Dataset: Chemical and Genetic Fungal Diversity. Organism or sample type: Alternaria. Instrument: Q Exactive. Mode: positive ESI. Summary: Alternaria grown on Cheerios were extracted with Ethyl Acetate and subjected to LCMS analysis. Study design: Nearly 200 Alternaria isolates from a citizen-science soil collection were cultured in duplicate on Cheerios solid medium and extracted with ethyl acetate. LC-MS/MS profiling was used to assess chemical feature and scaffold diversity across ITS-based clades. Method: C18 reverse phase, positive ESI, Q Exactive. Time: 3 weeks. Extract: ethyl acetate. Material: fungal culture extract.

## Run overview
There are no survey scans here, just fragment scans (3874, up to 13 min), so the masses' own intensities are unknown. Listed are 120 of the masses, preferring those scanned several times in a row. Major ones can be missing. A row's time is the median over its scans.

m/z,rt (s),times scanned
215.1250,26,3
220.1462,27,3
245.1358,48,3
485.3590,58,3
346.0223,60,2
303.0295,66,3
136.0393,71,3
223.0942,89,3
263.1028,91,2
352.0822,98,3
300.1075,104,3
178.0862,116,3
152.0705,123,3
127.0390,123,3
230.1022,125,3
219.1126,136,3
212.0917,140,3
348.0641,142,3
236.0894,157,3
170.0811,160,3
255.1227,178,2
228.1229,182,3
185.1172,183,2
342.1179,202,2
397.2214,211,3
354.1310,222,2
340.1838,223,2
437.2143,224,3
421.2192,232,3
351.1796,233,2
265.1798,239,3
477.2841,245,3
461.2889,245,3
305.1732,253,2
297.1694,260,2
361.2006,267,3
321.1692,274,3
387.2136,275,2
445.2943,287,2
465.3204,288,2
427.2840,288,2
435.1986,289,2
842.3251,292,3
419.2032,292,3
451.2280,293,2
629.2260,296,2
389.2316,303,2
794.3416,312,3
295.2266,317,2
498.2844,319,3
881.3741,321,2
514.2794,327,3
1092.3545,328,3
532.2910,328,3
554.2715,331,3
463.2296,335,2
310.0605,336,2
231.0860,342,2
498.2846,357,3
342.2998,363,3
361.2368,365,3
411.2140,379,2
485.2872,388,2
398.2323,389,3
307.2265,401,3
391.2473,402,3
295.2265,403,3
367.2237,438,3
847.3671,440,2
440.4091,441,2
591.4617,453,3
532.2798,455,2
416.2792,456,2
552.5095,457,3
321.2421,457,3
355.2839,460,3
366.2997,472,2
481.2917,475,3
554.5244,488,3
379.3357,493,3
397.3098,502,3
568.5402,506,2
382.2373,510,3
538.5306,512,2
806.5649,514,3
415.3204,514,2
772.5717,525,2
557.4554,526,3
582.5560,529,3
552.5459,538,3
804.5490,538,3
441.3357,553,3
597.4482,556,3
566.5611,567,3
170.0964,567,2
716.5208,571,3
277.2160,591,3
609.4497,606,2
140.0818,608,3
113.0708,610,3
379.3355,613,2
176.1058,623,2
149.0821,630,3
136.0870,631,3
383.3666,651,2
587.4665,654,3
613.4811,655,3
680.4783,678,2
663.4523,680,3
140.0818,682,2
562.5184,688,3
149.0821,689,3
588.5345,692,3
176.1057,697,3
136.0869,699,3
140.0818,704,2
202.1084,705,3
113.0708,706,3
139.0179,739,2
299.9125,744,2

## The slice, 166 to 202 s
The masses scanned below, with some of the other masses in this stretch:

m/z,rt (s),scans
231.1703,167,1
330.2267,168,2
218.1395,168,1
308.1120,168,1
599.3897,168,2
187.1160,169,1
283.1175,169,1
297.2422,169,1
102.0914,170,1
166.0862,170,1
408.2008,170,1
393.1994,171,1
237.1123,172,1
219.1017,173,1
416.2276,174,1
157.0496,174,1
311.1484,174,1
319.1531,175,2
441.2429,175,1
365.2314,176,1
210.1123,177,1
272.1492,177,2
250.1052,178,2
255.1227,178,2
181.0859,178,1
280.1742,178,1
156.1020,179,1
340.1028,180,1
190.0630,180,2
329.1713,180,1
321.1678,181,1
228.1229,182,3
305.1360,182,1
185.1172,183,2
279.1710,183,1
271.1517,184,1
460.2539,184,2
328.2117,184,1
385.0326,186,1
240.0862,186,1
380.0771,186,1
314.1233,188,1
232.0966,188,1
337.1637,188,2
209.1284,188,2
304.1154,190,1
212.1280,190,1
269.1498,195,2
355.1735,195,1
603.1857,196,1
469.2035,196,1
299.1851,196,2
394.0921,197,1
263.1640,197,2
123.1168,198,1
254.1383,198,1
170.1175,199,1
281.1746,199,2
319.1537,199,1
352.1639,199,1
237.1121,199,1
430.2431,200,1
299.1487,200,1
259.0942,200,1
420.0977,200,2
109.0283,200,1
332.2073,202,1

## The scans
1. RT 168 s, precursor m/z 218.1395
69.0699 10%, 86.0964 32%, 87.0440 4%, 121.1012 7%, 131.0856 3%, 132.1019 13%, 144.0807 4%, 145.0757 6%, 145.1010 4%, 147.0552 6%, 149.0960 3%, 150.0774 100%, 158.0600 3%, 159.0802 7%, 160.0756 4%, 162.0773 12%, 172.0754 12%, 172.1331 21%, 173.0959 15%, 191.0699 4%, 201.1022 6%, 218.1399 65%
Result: Likely formula C11H15N5 ([M+H]+, ion C11H16N5+).
Assigned peaks:
- 69.0699: C5H9+
- 86.0964: C5H12N+
- 145.0757: C9H9N2+ (C2H7N3 lost)
- 150.0774: C6H8N5+ (C5H8 lost)
- 162.0773: C7H8N5+ (C4H8 lost)
- 218.1399: C11H16N5+ (precursor)
Candidates for C11H15N5 [M+H]+, with the chance of each:
- 9-methyl-N-(3-methylbut-2-enyl)purin-6-amine, CC(C)=CCNc1ncnc2c1ncn2C, p=0.17
- N-methyl-N-(3-methylbut-2-enyl)-7H-purin-6-amine, CC(C)=CCN(C)c1ncnc2nc[nH]c12, p=0.10
- CC(C)=CCNc1ncnc2c1cnn2C, p=0.07
- 7-methyl-N-(3-methylbut-2-enyl)purin-6-amine, CC(C)=CCNc1ncnc2ncn(C)c12, p=0.06
- something else, p=0.60

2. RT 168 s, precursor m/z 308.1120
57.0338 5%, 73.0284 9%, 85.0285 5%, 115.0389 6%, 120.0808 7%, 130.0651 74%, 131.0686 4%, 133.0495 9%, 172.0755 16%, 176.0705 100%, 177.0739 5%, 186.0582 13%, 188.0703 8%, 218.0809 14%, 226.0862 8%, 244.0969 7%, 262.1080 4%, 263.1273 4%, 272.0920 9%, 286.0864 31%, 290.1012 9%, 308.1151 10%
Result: Likely formula C15H17NO6 ([M+H]+, ion C15H18NO6+). Likely class: Nucleoside and nucleotide analogues.
Assigned peaks:
- 57.0338: C3H5O+
- 73.0284: C3H5O2+
- 85.0285: C4H5O2+
- 115.0389: C5H7O3+
- 120.0808: C8H10N+
- 130.0651: C9H8N+
- 133.0495: C5H9O4+
- 172.0755: C11H10NO+
- 176.0705: C10H10NO2+
- 188.0703: C11H10NO2+
- 218.0809: C12H12NO3+ (C3H6O3 lost)
- 226.0862: C14H12NO2+
- 244.0969: C14H14NO3+ (CH2O2 + H2O lost)
- 272.0920: C15H14NO4+ (2 H2O lost)
- 290.1012: C15H16NO5+ (H2O lost)
- 308.1151: C15H18NO6+ (precursor)

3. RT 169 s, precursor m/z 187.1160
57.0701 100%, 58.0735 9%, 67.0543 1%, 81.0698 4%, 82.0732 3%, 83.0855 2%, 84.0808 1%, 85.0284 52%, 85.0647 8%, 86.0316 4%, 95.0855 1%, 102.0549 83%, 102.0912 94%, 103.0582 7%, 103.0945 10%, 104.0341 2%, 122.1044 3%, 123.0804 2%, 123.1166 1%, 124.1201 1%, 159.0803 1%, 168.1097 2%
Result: Likely formula C9H15NO3 ([M+H]+, ion C9H16NO3+). The selected precursor is its M+1 isotope peak.

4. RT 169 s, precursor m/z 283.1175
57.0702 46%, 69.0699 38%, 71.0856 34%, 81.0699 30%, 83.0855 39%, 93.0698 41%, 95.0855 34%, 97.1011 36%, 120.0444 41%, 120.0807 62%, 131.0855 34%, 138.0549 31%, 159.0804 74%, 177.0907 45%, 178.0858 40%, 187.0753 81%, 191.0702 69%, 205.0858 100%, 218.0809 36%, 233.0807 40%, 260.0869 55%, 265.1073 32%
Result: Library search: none. Candidate ion formulas, none certain: C14H19O6+, score 0.84. The first would be C14H18O6 as [M+H]+. Assuming C14H19O6+: assigned product ions: 265.1073 C14H17O5+, 233.0807 C13H13O4+, 205.0858 C12H13O3+, 191.0702 C11H11O3+, 187.0753 C12H11O2+, 177.0907 C11H13O2+, 159.0804 C11H11O+, 131.0855 C10H11+, 97.1011 C7H13+, 95.0855 C7H11+, 93.0698 C7H9+, 83.0855 C6H11+, 81.0699 C6H9+, 71.0856 C5H11+, 69.0699 C5H9+, 57.0702 C4H9+. Losses from the precursor: H2O to 265.1073.

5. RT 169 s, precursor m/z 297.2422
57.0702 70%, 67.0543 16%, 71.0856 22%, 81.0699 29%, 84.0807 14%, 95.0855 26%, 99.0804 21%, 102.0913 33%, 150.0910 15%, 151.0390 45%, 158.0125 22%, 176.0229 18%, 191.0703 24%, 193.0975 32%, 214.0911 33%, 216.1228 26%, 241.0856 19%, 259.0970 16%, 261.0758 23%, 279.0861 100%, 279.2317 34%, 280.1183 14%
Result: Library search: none. No formula scored well. Losses from the precursor: H2O to 279.2317. Fragments with one fitting formula: 99.0804 C6H11O+, 95.0855 C7H11+, 84.0807 C5H10N+, 81.0699 C6H9+, 71.0856 C5H11+, 67.0543 C5H7+, 57.0702 C4H9+.

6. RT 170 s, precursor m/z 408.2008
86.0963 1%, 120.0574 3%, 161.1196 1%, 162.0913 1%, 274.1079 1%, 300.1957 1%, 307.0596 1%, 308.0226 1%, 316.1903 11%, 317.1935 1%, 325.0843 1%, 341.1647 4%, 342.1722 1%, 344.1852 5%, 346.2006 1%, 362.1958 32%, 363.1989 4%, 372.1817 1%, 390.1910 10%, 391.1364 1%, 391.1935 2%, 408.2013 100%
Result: Formula C21H29NO7 ([M+H]+), rings plus double bonds: 8. No structure assigned.
Assigned peaks:
- 316.1903: C19H26NO3+ (C2H4O4 lost)
- 344.1852: C20H26NO4+ (CH2O2 + H2O lost)
- 362.1958: C20H28NO5+ (CH2O2 lost)
- 390.1910: C21H28NO6+ (H2O lost)
- 408.2013: C21H30NO7+ (precursor)

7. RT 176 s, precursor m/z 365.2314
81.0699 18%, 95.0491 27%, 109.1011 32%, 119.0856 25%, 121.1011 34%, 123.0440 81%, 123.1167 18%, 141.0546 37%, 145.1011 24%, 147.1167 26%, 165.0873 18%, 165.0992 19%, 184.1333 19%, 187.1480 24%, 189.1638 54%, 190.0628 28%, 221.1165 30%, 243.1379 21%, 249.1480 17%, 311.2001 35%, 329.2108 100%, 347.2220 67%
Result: The ion is C21H33O5+.
Assigned peaks:
- 81.0699: C6H9+
- 95.0491: C6H7O+
- 109.1011: C8H13+
- 119.0856: C9H11+
- 123.0440: C7H7O2+
- 123.1167: C9H15+
- 141.0546: C7H9O3+
- 145.1011: C11H13+
- 147.1167: C11H15+
- 187.1480: C14H19+
- 189.1638: C14H21+
- 190.0628: C11H10O3+•
- 221.1165: C13H17O3+
- 249.1480: C15H21O3+
- 311.2001: C21H27O2+ (3 H2O lost)
- 329.2108: C21H29O3+ (2 H2O lost)
- 347.2220: C21H31O4+ (H2O lost)

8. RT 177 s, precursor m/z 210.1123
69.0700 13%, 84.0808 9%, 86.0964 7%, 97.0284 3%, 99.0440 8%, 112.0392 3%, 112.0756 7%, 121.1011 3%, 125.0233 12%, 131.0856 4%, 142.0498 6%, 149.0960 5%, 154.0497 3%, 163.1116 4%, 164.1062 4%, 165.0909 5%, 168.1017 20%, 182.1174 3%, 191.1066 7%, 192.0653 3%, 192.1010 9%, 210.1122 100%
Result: The ion is C11H16NO3+.
Assigned peaks:
- 69.0700: C5H9+
- 84.0808: C5H10N+
- 86.0964: C5H12N+
- 97.0284: C5H5O2+
- 99.0440: C5H7O2+
- 112.0392: C5H6NO2+ (C6H10O lost)
- 112.0756: C6H10NO+ (C5H6O2 lost)
- 125.0233: C6H5O3+ (C5H11N lost)
- 131.0856: C10H11+ (CH5NO3 lost)
- 142.0498: C6H8NO3+ (C5H8 lost)
- 149.0960: C10H13O+ (CH3NO2 lost)
- 154.0497: C7H8NO3+ (C4H8 lost)
- 164.1062: C10H14NO+ (CH2O2 lost)
- 165.0909: C10H13O2+ (CH3NO lost)
- 168.1017: C9H14NO2+ (C2H2O lost)
- 182.1174: C10H16NO2+ (CO lost)
- 192.1010: C11H14NO2+ (H2O lost)
- 210.1122: C11H16NO3+ (precursor)

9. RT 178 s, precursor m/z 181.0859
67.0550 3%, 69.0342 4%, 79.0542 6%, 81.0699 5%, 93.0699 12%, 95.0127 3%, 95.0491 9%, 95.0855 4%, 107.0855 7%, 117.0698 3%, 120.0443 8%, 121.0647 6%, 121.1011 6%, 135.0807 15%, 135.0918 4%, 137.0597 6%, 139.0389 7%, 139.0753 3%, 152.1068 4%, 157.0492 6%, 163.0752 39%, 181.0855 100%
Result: The ion is C10H13O3+.
Assigned peaks:
- 67.0550: C5H7+
- 69.0342: C4H5O+
- 79.0542: C6H7+
- 81.0699: C6H9+
- 93.0699: C7H9+ (C3H4O3 lost)
- 95.0127: C5H3O2+ (C5H10O lost)
- 95.0491: C6H7O+ (C4H6O2 lost)
- 95.0855: C7H11+ (C3H2O3 lost)
- 107.0855: C8H11+ (C2H2O3 lost)
- 117.0698: C9H9+ (CH2O2 + H2O lost)
- 121.0647: C8H9O+ (C2H4O2 lost)
- 135.0807: C9H11O+ (CH2O2 lost)
- 137.0597: C8H9O2+ (C2H4O lost)
- 139.0389: C7H7O3+ (C3H6 lost)
- 139.0753: C8H11O2+ (C2H2O lost)
- 163.0752: C10H11O2+ (H2O lost)
- 181.0855: C10H13O3+ (precursor)

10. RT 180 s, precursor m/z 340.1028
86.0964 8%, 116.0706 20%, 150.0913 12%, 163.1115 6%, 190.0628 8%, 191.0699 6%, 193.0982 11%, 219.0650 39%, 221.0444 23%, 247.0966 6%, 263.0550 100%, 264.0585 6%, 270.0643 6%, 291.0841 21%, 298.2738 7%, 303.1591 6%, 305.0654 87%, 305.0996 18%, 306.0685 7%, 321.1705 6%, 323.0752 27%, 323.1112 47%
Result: Likely formula C15H14O8 ([M+NH4]+, ion C15H18NO8+).
Assigned peaks:
- 150.0913: C9H12NO+
- 163.1115: C11H15O+
- 191.0699: C11H11O3+
- 219.0650: C12H11O4+
- 221.0444: C11H9O5+
- 247.0966: C14H15O4+ (CH3NO4 lost)
- 263.0550: C13H11O6+ (C2H7NO2 lost)
- 305.0654: C15H13O7+ (H2O + NH3 lost)
- 323.0752: C15H15O8+ (NH3 lost)

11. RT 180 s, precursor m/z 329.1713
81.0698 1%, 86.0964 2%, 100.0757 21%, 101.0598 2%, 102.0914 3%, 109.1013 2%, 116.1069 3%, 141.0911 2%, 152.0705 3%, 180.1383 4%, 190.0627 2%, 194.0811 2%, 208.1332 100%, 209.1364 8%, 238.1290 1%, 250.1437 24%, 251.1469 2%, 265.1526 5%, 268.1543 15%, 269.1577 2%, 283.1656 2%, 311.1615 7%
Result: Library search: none. Candidate ion formulas, none certain: C15H25N2O6+, score 0.43. Fragments with one fitting formula: 100.0757 C5H10NO+.

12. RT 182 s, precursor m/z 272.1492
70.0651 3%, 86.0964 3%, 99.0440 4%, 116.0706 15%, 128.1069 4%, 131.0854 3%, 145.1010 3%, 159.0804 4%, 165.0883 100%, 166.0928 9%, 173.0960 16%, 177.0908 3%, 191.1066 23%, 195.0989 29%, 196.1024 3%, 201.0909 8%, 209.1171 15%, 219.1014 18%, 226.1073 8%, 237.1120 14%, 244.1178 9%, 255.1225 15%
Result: Ion formula probably C13H22NO5+. Another ion of the same compound would help confirm this. Some main peaks are unassigned, so the spectrum may be mixed.

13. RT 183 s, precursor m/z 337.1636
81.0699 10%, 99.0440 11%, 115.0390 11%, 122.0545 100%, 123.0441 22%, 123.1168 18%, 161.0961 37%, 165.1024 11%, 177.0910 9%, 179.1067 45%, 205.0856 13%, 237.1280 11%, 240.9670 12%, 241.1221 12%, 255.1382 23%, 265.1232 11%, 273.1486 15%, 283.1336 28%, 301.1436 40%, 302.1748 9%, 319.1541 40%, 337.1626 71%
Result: Likely formula C18H24O6 ([M+H]+, ion C18H25O6+).
Assigned peaks:
- 81.0699: C6H9+
- 99.0440: C5H7O2+
- 115.0390: C5H7O3+
- 123.0441: C7H7O2+
- 123.1168: C9H15+
- 161.0961: C11H13O+
- 177.0910: C11H13O2+
- 179.1067: C11H15O2+
- 205.0856: C12H13O3+
- 237.1280: C17H17O+
- 241.1221: C16H17O2+
- 255.1382: C17H19O2+
- 273.1486: C17H21O3+ (CH2O2 + H2O lost)
- 283.1336: C18H19O3+ (3 H2O lost)
- 301.1436: C18H21O4+ (2 H2O lost)
- 319.1541: C18H23O5+ (H2O lost)
- 337.1626: C18H25O6+ (precursor)

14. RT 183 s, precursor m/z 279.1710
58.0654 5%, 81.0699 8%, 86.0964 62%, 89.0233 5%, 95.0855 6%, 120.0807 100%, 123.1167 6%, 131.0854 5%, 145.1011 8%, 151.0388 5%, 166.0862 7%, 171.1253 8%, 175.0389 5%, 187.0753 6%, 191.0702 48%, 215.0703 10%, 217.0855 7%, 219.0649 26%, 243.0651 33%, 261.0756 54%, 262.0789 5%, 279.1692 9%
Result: Likely formula C15H22N2O3 ([M+H]+, ion C15H23N2O3+). Likely class: Carboxylic acids and derivatives.
Assigned peaks:
- 58.0654: C3H8N+
- 81.0699: C6H9+
- 86.0964: C5H12N+
- 89.0233: C3H5O3+
- 95.0855: C7H11+
- 120.0807: C8H10N+
- 123.1167: C9H15+
- 131.0854: C10H11+
- 145.1011: C11H13+
- 151.0388: C8H7O3+
- 166.0862: C9H12NO2+
- 187.0753: C12H11O2+
- 191.0702: C11H11O3+ (C4H12N2 lost)
- 279.1692: C15H23N2O3+ (precursor)

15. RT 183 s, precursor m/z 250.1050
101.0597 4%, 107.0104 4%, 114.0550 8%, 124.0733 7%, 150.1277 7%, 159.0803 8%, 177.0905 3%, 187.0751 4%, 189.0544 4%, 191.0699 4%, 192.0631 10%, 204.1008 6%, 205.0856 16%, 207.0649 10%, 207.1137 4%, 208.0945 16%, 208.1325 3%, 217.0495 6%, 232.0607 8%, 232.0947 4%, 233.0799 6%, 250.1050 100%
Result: Ion formula probably C11H17NNaO4+.
Assigned peaks:
- 101.0597: C5H9O2+
- 107.0104: C4H4NaO2+
- 114.0550: C5H8NO2+
- 124.0733: C5H11NNaO+
- 159.0803: C11H11O+
- 177.0905: C11H13O2+
- 191.0699: C11H11O3+
- 192.0631: C8H11NNaO3+ (C3H6O lost)
- 208.0945: C9H15NNaO3+ (C2H2O lost)
- 232.0947: C11H15NNaO3+ (H2O lost)
- 250.1050: C11H17NNaO4+ (precursor)

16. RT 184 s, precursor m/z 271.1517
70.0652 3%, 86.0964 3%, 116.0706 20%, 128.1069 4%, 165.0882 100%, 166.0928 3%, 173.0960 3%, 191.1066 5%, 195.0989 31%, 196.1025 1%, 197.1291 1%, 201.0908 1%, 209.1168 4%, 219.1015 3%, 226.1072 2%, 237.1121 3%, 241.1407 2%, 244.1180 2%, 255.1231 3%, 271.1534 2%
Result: Ion formula probably C10H19N6O3+. Another ion of the same compound would help confirm this.
Assigned peaks:
- 116.0706: C5H10NO2+
- 128.1069: C7H14NO+
- 165.0882: C6H9N6+
- 195.0989: C7H11N6O+ (C3H8O2 lost)
- 271.1534: C10H19N6O3+ (precursor)

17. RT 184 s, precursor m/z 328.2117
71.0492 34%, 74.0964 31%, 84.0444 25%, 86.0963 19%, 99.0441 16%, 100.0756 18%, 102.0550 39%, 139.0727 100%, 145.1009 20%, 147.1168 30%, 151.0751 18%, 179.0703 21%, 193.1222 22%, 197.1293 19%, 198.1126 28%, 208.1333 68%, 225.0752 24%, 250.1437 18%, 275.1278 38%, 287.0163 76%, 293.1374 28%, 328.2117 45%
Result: Ion formula probably C17H30NO5+. This scan alone may not settle the call.
Assigned peaks:
- 71.0492: C4H7O+
- 74.0964: C4H12N+
- 84.0444: C4H6NO+
- 86.0963: C5H12N+
- 99.0441: C5H7O2+
- 100.0756: C5H10NO+
- 102.0550: C4H8NO2+
- 145.1009: C11H13+
- 147.1168: C11H15+
- 151.0751: C9H11O2+
- 179.0703: C10H11O3+
- 193.1222: C12H17O2+
- 198.1126: C10H16NO3+
- 208.1333: C12H18NO2+
- 250.1437: C14H20NO3+
- 328.2117: C17H30NO5+ (precursor)

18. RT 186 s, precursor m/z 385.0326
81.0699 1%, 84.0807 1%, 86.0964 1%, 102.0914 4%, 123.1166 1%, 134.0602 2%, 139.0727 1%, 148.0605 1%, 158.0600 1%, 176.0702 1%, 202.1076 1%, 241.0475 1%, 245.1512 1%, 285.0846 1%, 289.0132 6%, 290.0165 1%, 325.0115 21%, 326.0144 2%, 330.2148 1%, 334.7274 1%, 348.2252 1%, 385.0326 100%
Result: Ion formula probably C14H16Cl2N2NaO5+. Another ion of the same compound would help confirm this.
Assigned peaks:
- 81.0699: C6H9+
- 102.0914: C5H12NO+
- 123.1166: C9H15+
- 134.0602: C8H8NO+
- 139.0727: C6H12NaO2+
- 202.1076: C9H16NO4+
- 289.0132: C11H11Cl2N2O3+ (C3H5NaO2 lost)
- 325.0115: C12H12Cl2N2NaO3+ (C2H4O2 lost)
- 385.0326: C14H16Cl2N2NaO5+ (precursor)

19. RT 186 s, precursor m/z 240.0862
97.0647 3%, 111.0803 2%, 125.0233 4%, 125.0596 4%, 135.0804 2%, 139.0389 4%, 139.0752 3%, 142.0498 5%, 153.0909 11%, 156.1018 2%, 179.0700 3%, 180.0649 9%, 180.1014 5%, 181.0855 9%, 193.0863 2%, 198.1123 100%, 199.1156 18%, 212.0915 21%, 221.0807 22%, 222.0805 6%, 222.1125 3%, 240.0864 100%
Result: Ion formula probably C11H14NO5+. This scan alone may not settle the call. Some main peaks are unassigned, so the spectrum may be mixed.

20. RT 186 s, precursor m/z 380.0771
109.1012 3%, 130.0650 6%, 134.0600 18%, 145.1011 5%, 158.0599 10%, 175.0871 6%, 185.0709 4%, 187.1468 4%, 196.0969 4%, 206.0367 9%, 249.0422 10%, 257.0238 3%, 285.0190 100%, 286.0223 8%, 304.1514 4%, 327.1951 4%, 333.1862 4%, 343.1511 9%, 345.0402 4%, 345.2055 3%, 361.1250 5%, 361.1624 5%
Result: Reads as metal adduct ion.

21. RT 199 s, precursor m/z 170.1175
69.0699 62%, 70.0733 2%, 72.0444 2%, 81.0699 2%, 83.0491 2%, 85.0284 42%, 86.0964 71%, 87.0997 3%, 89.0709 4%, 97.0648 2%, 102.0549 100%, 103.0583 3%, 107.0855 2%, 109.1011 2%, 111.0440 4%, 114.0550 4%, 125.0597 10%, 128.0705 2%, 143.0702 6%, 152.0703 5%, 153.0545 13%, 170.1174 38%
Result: The ion is C9H16NO2+.
Assigned peaks:
- 69.0699: C5H9+
- 85.0284: C4H5O2+ (C5H11N lost)
- 86.0964: C5H12N+ (C4H4O2 lost)
- 102.0549: C4H8NO2+ (C5H8 lost)
- 111.0440: C6H7O2+ (C3H9N lost)
- 125.0597: C7H9O2+ (C2H7N lost)
- 170.1174: C9H16NO2+ (precursor)

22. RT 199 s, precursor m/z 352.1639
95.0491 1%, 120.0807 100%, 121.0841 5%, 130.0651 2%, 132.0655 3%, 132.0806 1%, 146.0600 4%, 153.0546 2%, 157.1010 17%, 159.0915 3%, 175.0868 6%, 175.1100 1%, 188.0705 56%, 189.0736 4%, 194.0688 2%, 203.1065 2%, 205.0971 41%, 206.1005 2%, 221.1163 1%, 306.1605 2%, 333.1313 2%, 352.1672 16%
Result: Level 2: H-phe-trp-oh | C20H21N3O3 | [M+H]+ | NC(Cc1ccccc1)C(=O)NC(Cc1c[nH]c2ccccc12)C(=O)O.
Assigned peaks:
- 120.0807: C8H10N+ phenylalanine immonium
- 130.0651: C9H8N+ indolylmethyl (quinolinium)
- 146.0600: C9H8NO+
- 159.0915: C10H11N2+ tryptophan immonium
- 175.0868: C10H11N2O+
- 188.0705: C11H10NO2+ (piece *C(Cc1c[nH]c2ccccc12)C(=O)O)
- 205.0971: C11H13N2O2+ (piece *NC(Cc1c[nH]c2ccccc12)C(=O)O)
- 306.1605: C19H20N3O+ (CH2O2 lost)
- 352.1672: C20H22N3O3+ (precursor)

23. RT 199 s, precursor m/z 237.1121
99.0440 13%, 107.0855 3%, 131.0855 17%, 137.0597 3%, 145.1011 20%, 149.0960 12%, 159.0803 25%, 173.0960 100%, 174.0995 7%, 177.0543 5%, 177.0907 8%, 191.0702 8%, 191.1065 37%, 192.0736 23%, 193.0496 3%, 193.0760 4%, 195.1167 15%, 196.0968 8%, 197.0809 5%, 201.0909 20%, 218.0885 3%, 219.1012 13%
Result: The ion is C13H17O4+.
Assigned peaks:
- 99.0440: C5H7O2+
- 131.0855: C10H11+
- 145.1011: C11H13+ (C2H4O4 lost)
- 149.0960: C10H13O+ (C3H4O3 lost)
- 159.0803: C11H11O+ (C2H6O3 lost)
- 173.0960: C12H13O+ (CH2O2 + H2O lost)
- 177.0543: C10H9O3+ (C3H8O lost)
- 177.0907: C11H13O2+ (C2H4O2 lost)
- 191.0702: C11H11O3+ (C2H6O lost)
- 191.1065: C12H15O2+ (CH2O2 lost)
- 197.0809: C10H13O4+ (C3H4 lost)
- 201.0909: C13H13O2+ (2 H2O lost)
- 219.1012: C13H15O3+ (H2O lost)

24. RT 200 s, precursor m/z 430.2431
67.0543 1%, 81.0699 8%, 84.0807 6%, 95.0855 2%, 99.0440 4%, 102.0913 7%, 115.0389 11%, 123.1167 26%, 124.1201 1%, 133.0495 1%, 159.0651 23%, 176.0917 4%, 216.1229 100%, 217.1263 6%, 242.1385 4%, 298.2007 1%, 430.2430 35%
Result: The ion is C21H36NO8+.
Assigned peaks:
- 81.0699: C6H9+
- 84.0807: C5H10N+
- 99.0440: C5H7O2+
- 102.0913: C5H12NO+
- 115.0389: C5H7O3+
- 123.1167: C9H15+
- 159.0651: C7H11O4+
- 176.0917: C7H14NO4+
- 216.1229: C10H18NO4+
- 242.1385: C12H20NO4+
- 430.2430: C21H36NO8+ (precursor)

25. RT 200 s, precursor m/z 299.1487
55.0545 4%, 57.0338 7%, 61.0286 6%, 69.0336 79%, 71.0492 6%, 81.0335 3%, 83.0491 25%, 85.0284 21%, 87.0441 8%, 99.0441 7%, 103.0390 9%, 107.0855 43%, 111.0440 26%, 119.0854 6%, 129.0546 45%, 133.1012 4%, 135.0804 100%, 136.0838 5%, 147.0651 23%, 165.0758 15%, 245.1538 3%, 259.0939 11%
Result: Likely formula C15H22O6 ([M+H]+, ion C15H23O6+).
Assigned peaks:
- 57.0338: C3H5O+
- 61.0286: C2H5O2+
- 69.0336: C4H5O+
- 71.0492: C4H7O+
- 83.0491: C5H7O+
- 85.0284: C4H5O2+
- 87.0441: C4H7O2+
- 99.0441: C5H7O2+
- 103.0390: C4H7O3+
- 107.0855: C8H11+
- 111.0440: C6H7O2+
- 119.0854: C9H11+
- 129.0546: C6H9O3+
- 135.0804: C9H11O+
- 147.0651: C6H11O4+
- 165.0758: C6H13O5+
Candidates for C15H22O6 [M+H]+, with the chance of each:
- Cc1ccc(C2OCC(O)C(C(O)C(O)CO)O2)cc1C, p=0.14
- Cc1ccc(C2OC(CO)C(O)C(C(O)CO)O2)cc1C, p=0.11
- Cc1ccc(C2OCC(O)C(C(O)C(O)CO)O2)c(C)c1, p=0.05
- something else, p=0.70

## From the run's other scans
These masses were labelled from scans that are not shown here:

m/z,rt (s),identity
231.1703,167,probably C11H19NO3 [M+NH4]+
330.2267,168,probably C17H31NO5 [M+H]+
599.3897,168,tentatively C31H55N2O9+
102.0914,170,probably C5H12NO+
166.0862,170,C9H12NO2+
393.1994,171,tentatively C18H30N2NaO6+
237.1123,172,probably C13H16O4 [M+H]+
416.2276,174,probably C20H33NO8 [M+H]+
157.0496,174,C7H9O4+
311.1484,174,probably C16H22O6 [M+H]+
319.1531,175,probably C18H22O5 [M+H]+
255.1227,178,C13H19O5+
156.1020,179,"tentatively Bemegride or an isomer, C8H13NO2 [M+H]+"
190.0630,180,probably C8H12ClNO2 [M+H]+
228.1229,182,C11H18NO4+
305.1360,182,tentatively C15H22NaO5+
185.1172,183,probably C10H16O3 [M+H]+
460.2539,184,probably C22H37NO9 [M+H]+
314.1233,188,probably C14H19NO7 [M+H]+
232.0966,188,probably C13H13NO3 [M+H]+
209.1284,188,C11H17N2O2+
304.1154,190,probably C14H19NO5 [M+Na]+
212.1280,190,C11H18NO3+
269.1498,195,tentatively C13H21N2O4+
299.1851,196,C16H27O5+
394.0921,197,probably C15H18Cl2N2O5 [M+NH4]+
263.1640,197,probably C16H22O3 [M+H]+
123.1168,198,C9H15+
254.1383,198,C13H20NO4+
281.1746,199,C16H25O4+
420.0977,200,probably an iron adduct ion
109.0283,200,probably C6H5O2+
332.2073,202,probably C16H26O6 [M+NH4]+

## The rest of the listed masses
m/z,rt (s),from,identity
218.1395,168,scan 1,probably C11H15N5 [M+H]+
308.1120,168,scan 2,probably C15H17NO6 [M+H]+
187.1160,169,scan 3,perhaps an isotope peak of C9H16NO3+
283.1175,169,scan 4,unknown
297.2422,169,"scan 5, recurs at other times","unknown (perhaps background, or a peak's tail)"
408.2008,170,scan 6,probably C21H29NO7 [M+H]+
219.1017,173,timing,probably [M+H-H2O]+ of the molecule that gives 237.1123 (C13H16O4)
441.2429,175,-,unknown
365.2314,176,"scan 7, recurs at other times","C21H33O5+ (perhaps background, or a peak's tail)"
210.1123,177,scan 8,C11H16NO3+
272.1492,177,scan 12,tentatively C13H22NO5+ (the spectrum may be mixed)
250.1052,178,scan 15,tentatively C11H17NNaO4+
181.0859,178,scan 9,C10H13O3+
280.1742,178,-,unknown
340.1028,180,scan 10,probably C15H14O8 [M+NH4]+
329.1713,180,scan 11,unknown
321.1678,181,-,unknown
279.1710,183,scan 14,probably C15H22N2O3 [M+H]+
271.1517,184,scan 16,tentatively C10H19N6O3+
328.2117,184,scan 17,tentatively C17H30NO5+
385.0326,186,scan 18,tentatively C14H16Cl2N2NaO5+
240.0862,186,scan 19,tentatively C11H14NO5+ (the spectrum may be mixed)
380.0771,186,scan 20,probably a metal adduct ion
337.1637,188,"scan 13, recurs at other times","probably C18H24O6 [M+H]+ (perhaps background, or a peak's tail)"
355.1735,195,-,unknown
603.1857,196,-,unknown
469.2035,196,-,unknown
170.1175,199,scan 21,C9H16NO2+
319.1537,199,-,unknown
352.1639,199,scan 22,"putatively H-phe-trp-oh, C20H21N3O3 [M+H]+"
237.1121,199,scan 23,C13H17O4+
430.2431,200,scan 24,C21H36NO8+
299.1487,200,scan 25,probably C15H22O6 [M+H]+
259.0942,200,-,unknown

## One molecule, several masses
- At 172 s, 2 masses probably come from one molecule, C13H16O4: 237.1123 [M+H]+ and 219.1017 [M+H-H2O]+.